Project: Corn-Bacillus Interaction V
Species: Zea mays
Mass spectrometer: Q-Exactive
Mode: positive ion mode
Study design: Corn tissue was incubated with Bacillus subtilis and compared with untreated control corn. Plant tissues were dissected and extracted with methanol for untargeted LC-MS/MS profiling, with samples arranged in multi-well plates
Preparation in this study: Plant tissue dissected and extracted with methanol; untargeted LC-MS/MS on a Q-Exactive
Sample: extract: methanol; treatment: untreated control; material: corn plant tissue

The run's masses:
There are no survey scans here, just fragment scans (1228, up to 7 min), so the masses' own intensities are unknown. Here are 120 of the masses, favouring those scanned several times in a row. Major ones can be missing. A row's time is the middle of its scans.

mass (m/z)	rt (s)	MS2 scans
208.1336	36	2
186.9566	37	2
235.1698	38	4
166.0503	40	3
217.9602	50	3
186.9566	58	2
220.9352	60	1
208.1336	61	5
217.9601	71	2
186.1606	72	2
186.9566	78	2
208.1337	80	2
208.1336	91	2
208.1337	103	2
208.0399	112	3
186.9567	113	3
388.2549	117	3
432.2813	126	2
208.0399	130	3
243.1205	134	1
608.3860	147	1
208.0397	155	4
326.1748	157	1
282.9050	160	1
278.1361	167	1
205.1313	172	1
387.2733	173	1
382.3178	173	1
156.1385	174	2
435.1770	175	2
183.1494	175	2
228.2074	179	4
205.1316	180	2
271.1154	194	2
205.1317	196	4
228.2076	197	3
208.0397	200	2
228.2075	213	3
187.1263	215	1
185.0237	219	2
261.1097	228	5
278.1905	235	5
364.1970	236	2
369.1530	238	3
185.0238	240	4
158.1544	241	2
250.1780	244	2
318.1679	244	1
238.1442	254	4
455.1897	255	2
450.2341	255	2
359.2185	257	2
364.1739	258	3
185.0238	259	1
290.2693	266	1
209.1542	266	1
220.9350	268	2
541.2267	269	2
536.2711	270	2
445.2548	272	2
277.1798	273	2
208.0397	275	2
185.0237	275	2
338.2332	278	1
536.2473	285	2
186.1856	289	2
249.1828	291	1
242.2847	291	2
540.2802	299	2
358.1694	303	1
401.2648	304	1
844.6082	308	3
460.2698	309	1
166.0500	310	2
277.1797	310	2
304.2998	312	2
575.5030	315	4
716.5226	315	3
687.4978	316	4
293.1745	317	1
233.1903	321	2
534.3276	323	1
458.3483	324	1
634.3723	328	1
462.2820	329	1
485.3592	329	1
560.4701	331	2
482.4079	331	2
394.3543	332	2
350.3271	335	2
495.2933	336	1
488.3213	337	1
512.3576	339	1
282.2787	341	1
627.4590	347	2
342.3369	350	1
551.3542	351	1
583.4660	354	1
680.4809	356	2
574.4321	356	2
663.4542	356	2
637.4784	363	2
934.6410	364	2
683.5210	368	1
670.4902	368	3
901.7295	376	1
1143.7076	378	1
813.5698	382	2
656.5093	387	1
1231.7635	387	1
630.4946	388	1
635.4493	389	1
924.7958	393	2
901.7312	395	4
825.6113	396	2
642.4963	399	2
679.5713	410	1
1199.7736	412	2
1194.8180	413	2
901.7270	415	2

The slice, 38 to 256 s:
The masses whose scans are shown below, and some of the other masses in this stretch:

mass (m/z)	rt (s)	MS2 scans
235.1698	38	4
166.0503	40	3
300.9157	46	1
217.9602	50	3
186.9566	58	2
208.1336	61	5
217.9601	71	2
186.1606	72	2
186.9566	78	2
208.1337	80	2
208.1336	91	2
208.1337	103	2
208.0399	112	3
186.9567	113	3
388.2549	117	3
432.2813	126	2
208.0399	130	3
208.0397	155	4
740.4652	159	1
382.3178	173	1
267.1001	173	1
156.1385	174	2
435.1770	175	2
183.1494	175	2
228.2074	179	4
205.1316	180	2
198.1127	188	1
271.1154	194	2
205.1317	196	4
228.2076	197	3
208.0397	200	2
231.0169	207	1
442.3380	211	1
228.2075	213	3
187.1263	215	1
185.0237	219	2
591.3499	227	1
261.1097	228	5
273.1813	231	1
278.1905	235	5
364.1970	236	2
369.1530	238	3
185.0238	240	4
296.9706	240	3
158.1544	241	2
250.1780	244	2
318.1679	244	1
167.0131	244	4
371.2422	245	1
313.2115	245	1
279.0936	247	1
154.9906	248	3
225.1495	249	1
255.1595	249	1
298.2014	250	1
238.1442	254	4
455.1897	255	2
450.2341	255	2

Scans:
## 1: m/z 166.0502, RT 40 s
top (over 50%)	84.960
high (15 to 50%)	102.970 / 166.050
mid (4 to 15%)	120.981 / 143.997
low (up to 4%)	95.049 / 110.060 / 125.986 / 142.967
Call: Reads as calcium adduct ion (CaC2H12N3O3+).

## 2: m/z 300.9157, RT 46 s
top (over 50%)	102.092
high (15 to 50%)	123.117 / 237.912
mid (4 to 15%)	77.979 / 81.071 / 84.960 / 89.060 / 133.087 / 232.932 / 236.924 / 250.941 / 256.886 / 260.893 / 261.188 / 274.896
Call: Low-mass fragments fit 89.060 C4H9O2+.

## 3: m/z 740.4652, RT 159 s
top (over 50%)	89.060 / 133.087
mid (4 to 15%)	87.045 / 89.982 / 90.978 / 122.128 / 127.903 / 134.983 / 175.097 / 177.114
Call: Composition C32H70NO17+; not identified further. Class: Organooxygen compounds.
Peaks: 87.045 C4H7O2+; 89.060 C4H9O2+; 175.097 C8H15O4+

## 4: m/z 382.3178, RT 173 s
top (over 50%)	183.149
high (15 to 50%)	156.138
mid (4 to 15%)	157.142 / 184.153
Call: Composition C20H40N5O2+; not identified further. Another ion of the same compound would help confirm this.
Peaks: 156.138 C9H18NO+; 183.149 C10H19N2O+

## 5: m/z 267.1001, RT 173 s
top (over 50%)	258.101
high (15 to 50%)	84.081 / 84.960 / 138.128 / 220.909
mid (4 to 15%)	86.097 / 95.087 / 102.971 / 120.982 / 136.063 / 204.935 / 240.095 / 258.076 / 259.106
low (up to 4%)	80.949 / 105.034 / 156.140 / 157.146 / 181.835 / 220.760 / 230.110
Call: Low-mass fragments fit 138.128 C9H16N+, 86.097 C5H12N+, 84.081 C5H10N+. Commonly read as 84.081 (lysine or pipecolate immonium), though other structures fit.

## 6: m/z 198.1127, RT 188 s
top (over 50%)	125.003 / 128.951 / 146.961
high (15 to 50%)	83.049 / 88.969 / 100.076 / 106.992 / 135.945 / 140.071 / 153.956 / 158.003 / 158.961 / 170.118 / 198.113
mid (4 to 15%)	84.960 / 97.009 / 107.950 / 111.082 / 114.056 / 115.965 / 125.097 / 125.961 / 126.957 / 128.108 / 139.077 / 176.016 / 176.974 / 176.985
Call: Tentative composition C10H16NO3+. The call may need more than this one scan. Some main peaks are unassigned, so the spectrum may be mixed.

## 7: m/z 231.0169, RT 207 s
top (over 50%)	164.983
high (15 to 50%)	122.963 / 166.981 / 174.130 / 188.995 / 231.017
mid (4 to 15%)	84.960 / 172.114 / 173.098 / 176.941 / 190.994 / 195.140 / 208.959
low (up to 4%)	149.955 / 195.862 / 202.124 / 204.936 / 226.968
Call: Likely inorganic or metal-containing ion.

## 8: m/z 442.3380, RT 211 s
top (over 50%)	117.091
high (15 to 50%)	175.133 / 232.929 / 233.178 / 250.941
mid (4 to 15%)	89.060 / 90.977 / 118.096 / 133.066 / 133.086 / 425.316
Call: Composition C21H48NO8+; not identified further.
Peaks: 89.060 C4H9O2+; 117.091 C6H13O2+; 133.066 C9H9O+; 133.086 C6H13O3+; 175.133 C9H19O3+; 233.178 C15H23NO+•

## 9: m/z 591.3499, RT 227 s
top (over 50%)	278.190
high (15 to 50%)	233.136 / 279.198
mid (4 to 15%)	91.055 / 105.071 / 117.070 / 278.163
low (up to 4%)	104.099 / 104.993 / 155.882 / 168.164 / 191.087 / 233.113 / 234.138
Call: Low-mass fragments fit 117.070 C9H9+, 105.071 C8H9+, 91.055 C7H7+.

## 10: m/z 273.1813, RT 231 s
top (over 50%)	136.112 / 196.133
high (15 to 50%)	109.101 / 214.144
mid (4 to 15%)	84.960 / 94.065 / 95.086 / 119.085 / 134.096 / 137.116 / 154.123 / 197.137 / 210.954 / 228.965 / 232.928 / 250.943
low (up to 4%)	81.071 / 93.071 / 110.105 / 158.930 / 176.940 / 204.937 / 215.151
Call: C13H25N2O4+; most likely C13H21NO4 as [M+NH4]+. No structure assigned.
Peaks: 94.065 C6H8N+; 95.086 C7H11+; 109.101 C8H13+; 119.085 C9H11+; 134.096 C9H12N+; 136.112 C9H14N+; 154.123 C9H16NO+; 196.133 C11H18NO2+ (C2H7NO2 lost); 214.144 C11H20NO3+ (C2H5NO lost)

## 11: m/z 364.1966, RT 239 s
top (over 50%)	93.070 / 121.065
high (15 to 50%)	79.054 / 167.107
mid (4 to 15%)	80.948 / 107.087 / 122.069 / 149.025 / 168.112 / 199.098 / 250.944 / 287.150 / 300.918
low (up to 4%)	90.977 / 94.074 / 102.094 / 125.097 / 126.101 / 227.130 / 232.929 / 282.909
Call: C16H30NO8+; most likely C16H26O8 as [M+NH4]+. No structure assigned.
Chance of each structure for C16H26O8 [M+NH4]+: (3,5,6-triacetyloxy-2-methylheptyl) acetate, CC(=O)OCC(C)C(CC(OC(C)=O)C(C)OC(C)=O)OC(C)=O 0.07; [6-acetyloxy-2,5-bis(acetyloxymethyl)hexyl] acetate, CC(=O)OCC(CCC(COC(C)=O)COC(C)=O)COC(C)=O 0.04; other 0.89
Peaks: 79.054 C6H7+; 93.070 C7H9+; 121.065 C8H9O+; 167.107 C10H15O2+; 287.150 C14H23O6+ (C2H7NO2 lost)

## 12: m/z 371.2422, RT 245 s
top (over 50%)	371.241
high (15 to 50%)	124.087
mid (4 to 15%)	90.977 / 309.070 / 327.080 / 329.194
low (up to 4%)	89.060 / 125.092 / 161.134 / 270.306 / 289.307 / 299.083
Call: Tentative composition C18H36NaO6+. Another ion of the same compound would help confirm this.
Peaks: 89.060 C4H9O2+; 329.194 C15H30NaO6+ (C3H6 lost); 371.241 C18H36NaO6+ (precursor)

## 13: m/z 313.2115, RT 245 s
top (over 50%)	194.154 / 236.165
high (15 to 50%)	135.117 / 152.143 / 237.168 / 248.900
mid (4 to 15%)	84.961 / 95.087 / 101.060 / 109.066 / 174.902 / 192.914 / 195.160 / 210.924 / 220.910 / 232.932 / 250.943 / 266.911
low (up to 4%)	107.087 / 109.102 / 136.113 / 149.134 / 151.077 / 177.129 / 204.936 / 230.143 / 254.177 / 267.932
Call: Tentative formulas, best first: C16H29N2O4+, score 0.12. Low-mass fragments fit 152.143 C10H18N+, 135.117 C10H15+.

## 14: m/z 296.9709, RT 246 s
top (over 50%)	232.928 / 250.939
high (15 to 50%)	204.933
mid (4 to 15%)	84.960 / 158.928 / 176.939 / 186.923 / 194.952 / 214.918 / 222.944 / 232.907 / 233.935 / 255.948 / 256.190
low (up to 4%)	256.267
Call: Likely inorganic or metal-containing ion.

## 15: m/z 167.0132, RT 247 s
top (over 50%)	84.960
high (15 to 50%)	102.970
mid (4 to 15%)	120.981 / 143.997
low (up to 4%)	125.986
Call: Likely inorganic or metal-containing ion.

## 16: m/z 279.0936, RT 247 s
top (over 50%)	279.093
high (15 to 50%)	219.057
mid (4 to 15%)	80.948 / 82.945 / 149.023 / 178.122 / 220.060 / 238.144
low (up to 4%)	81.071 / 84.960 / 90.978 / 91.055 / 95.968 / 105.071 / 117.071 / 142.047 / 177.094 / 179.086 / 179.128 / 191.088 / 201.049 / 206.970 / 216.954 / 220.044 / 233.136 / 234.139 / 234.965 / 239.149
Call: Tentative composition C18H16OP+. This scan alone may not settle the call.

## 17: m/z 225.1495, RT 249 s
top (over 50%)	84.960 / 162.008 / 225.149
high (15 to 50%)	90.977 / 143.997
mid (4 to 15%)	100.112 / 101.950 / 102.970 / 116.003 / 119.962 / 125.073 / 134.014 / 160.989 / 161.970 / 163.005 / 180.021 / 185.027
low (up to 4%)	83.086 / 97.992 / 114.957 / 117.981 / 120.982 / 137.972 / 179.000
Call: Tentative composition C13H21O3+. This scan alone may not settle the call. Some main peaks are unassigned, so the spectrum may be mixed.

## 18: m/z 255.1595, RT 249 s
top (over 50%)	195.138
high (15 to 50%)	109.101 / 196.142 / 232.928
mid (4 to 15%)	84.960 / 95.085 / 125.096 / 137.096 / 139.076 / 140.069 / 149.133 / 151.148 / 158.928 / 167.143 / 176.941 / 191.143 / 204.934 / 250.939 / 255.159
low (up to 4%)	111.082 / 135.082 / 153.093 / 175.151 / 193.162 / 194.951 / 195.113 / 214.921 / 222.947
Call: C14H23O4+; most likely C14H22O4 as [M+H]+. No structure assigned.
Peaks: 95.085 C7H11+; 109.101 C8H13+; 125.096 C8H13O+; 137.096 C9H13O+; 139.076 C8H11O2+; 149.133 C11H17+; 151.148 C11H19+; 167.143 C11H19O+ (C3H4O3 lost); 191.143 C13H19O+ (CH2O2 + H2O lost); 195.138 C12H19O2+ (C2H4O2 lost); 255.159 C14H23O4+ (precursor)

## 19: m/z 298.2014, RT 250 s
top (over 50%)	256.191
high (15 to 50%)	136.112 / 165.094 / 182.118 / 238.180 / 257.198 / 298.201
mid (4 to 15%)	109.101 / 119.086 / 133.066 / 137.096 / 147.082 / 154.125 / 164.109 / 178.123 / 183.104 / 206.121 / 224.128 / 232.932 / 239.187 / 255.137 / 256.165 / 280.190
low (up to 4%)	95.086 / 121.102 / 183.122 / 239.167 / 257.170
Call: Tentative composition C16H28NO4+.
Peaks: 109.101 C8H13+; 119.086 C9H11+; 136.112 C9H14N+; 137.096 C9H13O+; 178.123 C11H16NO+; 182.118 C10H16NO2+; 224.128 C12H18NO3+ (C4H10O lost); 238.180 C14H24NO2+ (C2H4O2 lost); 256.191 C14H26NO3+ (C2H2O lost); 280.190 C16H26NO3+ (H2O lost); 298.201 C16H28NO4+ (precursor)

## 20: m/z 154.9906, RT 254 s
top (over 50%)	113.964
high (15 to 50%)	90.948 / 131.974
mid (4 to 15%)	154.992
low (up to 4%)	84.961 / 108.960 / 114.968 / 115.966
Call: Likely inorganic or metal-containing ion.

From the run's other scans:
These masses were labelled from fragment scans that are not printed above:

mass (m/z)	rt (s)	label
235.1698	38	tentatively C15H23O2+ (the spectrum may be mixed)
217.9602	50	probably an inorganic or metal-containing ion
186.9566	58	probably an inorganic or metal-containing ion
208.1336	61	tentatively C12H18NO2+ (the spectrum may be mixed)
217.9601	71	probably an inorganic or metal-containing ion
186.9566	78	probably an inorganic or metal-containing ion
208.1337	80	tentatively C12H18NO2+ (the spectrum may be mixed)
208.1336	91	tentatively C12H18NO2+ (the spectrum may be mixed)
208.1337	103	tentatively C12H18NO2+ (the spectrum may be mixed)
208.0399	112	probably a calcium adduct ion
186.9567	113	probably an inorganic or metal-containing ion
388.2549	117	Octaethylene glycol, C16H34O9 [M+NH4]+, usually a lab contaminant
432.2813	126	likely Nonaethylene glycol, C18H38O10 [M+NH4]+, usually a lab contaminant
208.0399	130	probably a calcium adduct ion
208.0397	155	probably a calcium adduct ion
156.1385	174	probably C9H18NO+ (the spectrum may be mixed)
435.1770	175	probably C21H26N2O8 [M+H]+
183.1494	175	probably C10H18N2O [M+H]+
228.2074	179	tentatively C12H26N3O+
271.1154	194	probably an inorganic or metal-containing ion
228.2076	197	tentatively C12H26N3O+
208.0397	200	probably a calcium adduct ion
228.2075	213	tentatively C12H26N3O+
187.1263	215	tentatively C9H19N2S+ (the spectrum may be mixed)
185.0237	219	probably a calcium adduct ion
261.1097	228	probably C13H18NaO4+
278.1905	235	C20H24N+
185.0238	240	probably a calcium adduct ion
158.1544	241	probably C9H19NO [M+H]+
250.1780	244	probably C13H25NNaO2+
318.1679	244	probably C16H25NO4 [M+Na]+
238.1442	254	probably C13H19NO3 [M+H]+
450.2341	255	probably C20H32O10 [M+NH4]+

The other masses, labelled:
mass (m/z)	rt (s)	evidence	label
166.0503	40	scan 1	probably a calcium adduct ion
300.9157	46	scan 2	unknown
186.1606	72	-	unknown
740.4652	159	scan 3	C32H70NO17+, in a PEG-type series, so probably a contaminant
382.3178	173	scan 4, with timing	probably [2M+NH4]+ of the molecule that gives 183.1494 (C10H18N2O)
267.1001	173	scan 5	unknown
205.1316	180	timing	probably [M+Na]+ of the molecule that gives 183.1494 (C10H18N2O)
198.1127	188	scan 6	tentatively C10H16NO3+ (the spectrum may be mixed)
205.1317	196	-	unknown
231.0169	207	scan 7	probably an inorganic or metal-containing ion
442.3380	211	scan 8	C21H48NO8+
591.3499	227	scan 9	unknown
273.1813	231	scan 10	probably C13H21NO4 [M+NH4]+
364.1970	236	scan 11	probably C16H26O8 [M+NH4]+
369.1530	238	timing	probably [M+Na]+ of the molecule that gives 364.1970 (C16H26O8)
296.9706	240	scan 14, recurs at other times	probably an inorganic or metal-containing ion (perhaps background, or a peak's tail)
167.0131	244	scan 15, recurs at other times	probably an inorganic or metal-containing ion (perhaps background, or a peak's tail)
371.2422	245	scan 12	tentatively C18H36NaO6+
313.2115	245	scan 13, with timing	probably [M+NH4]+ of the molecule that gives 318.1679 (C16H25NO4)
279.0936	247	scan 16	tentatively C18H16OP+
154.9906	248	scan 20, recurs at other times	probably an inorganic or metal-containing ion (perhaps background, or a peak's tail)
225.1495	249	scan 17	tentatively C13H21O3+ (the spectrum may be mixed)
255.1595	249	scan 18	probably C14H22O4 [M+H]+
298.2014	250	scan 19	tentatively C16H28NO4+
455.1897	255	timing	probably [M+Na]+ of the molecule that gives 450.2341 (C20H32O10)

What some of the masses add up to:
- At 175 s, 3 masses probably come from one molecule, C10H18N2O: 183.1494 [M+H]+, 205.1316 [M+Na]+ and 382.3178 [2M+NH4]+.
- At 236 s, 2 masses probably come from one molecule, C16H26O8: 364.1970 [M+NH4]+ and 369.1530 [M+Na]+.
- At 244 s, 2 masses probably come from one molecule, C16H25NO4: 318.1679 [M+Na]+ and 313.2115 [M+NH4]+.
- At 255 s, 2 masses probably come from one molecule, C20H32O10: 450.2341 [M+NH4]+ and 455.1897 [M+Na]+.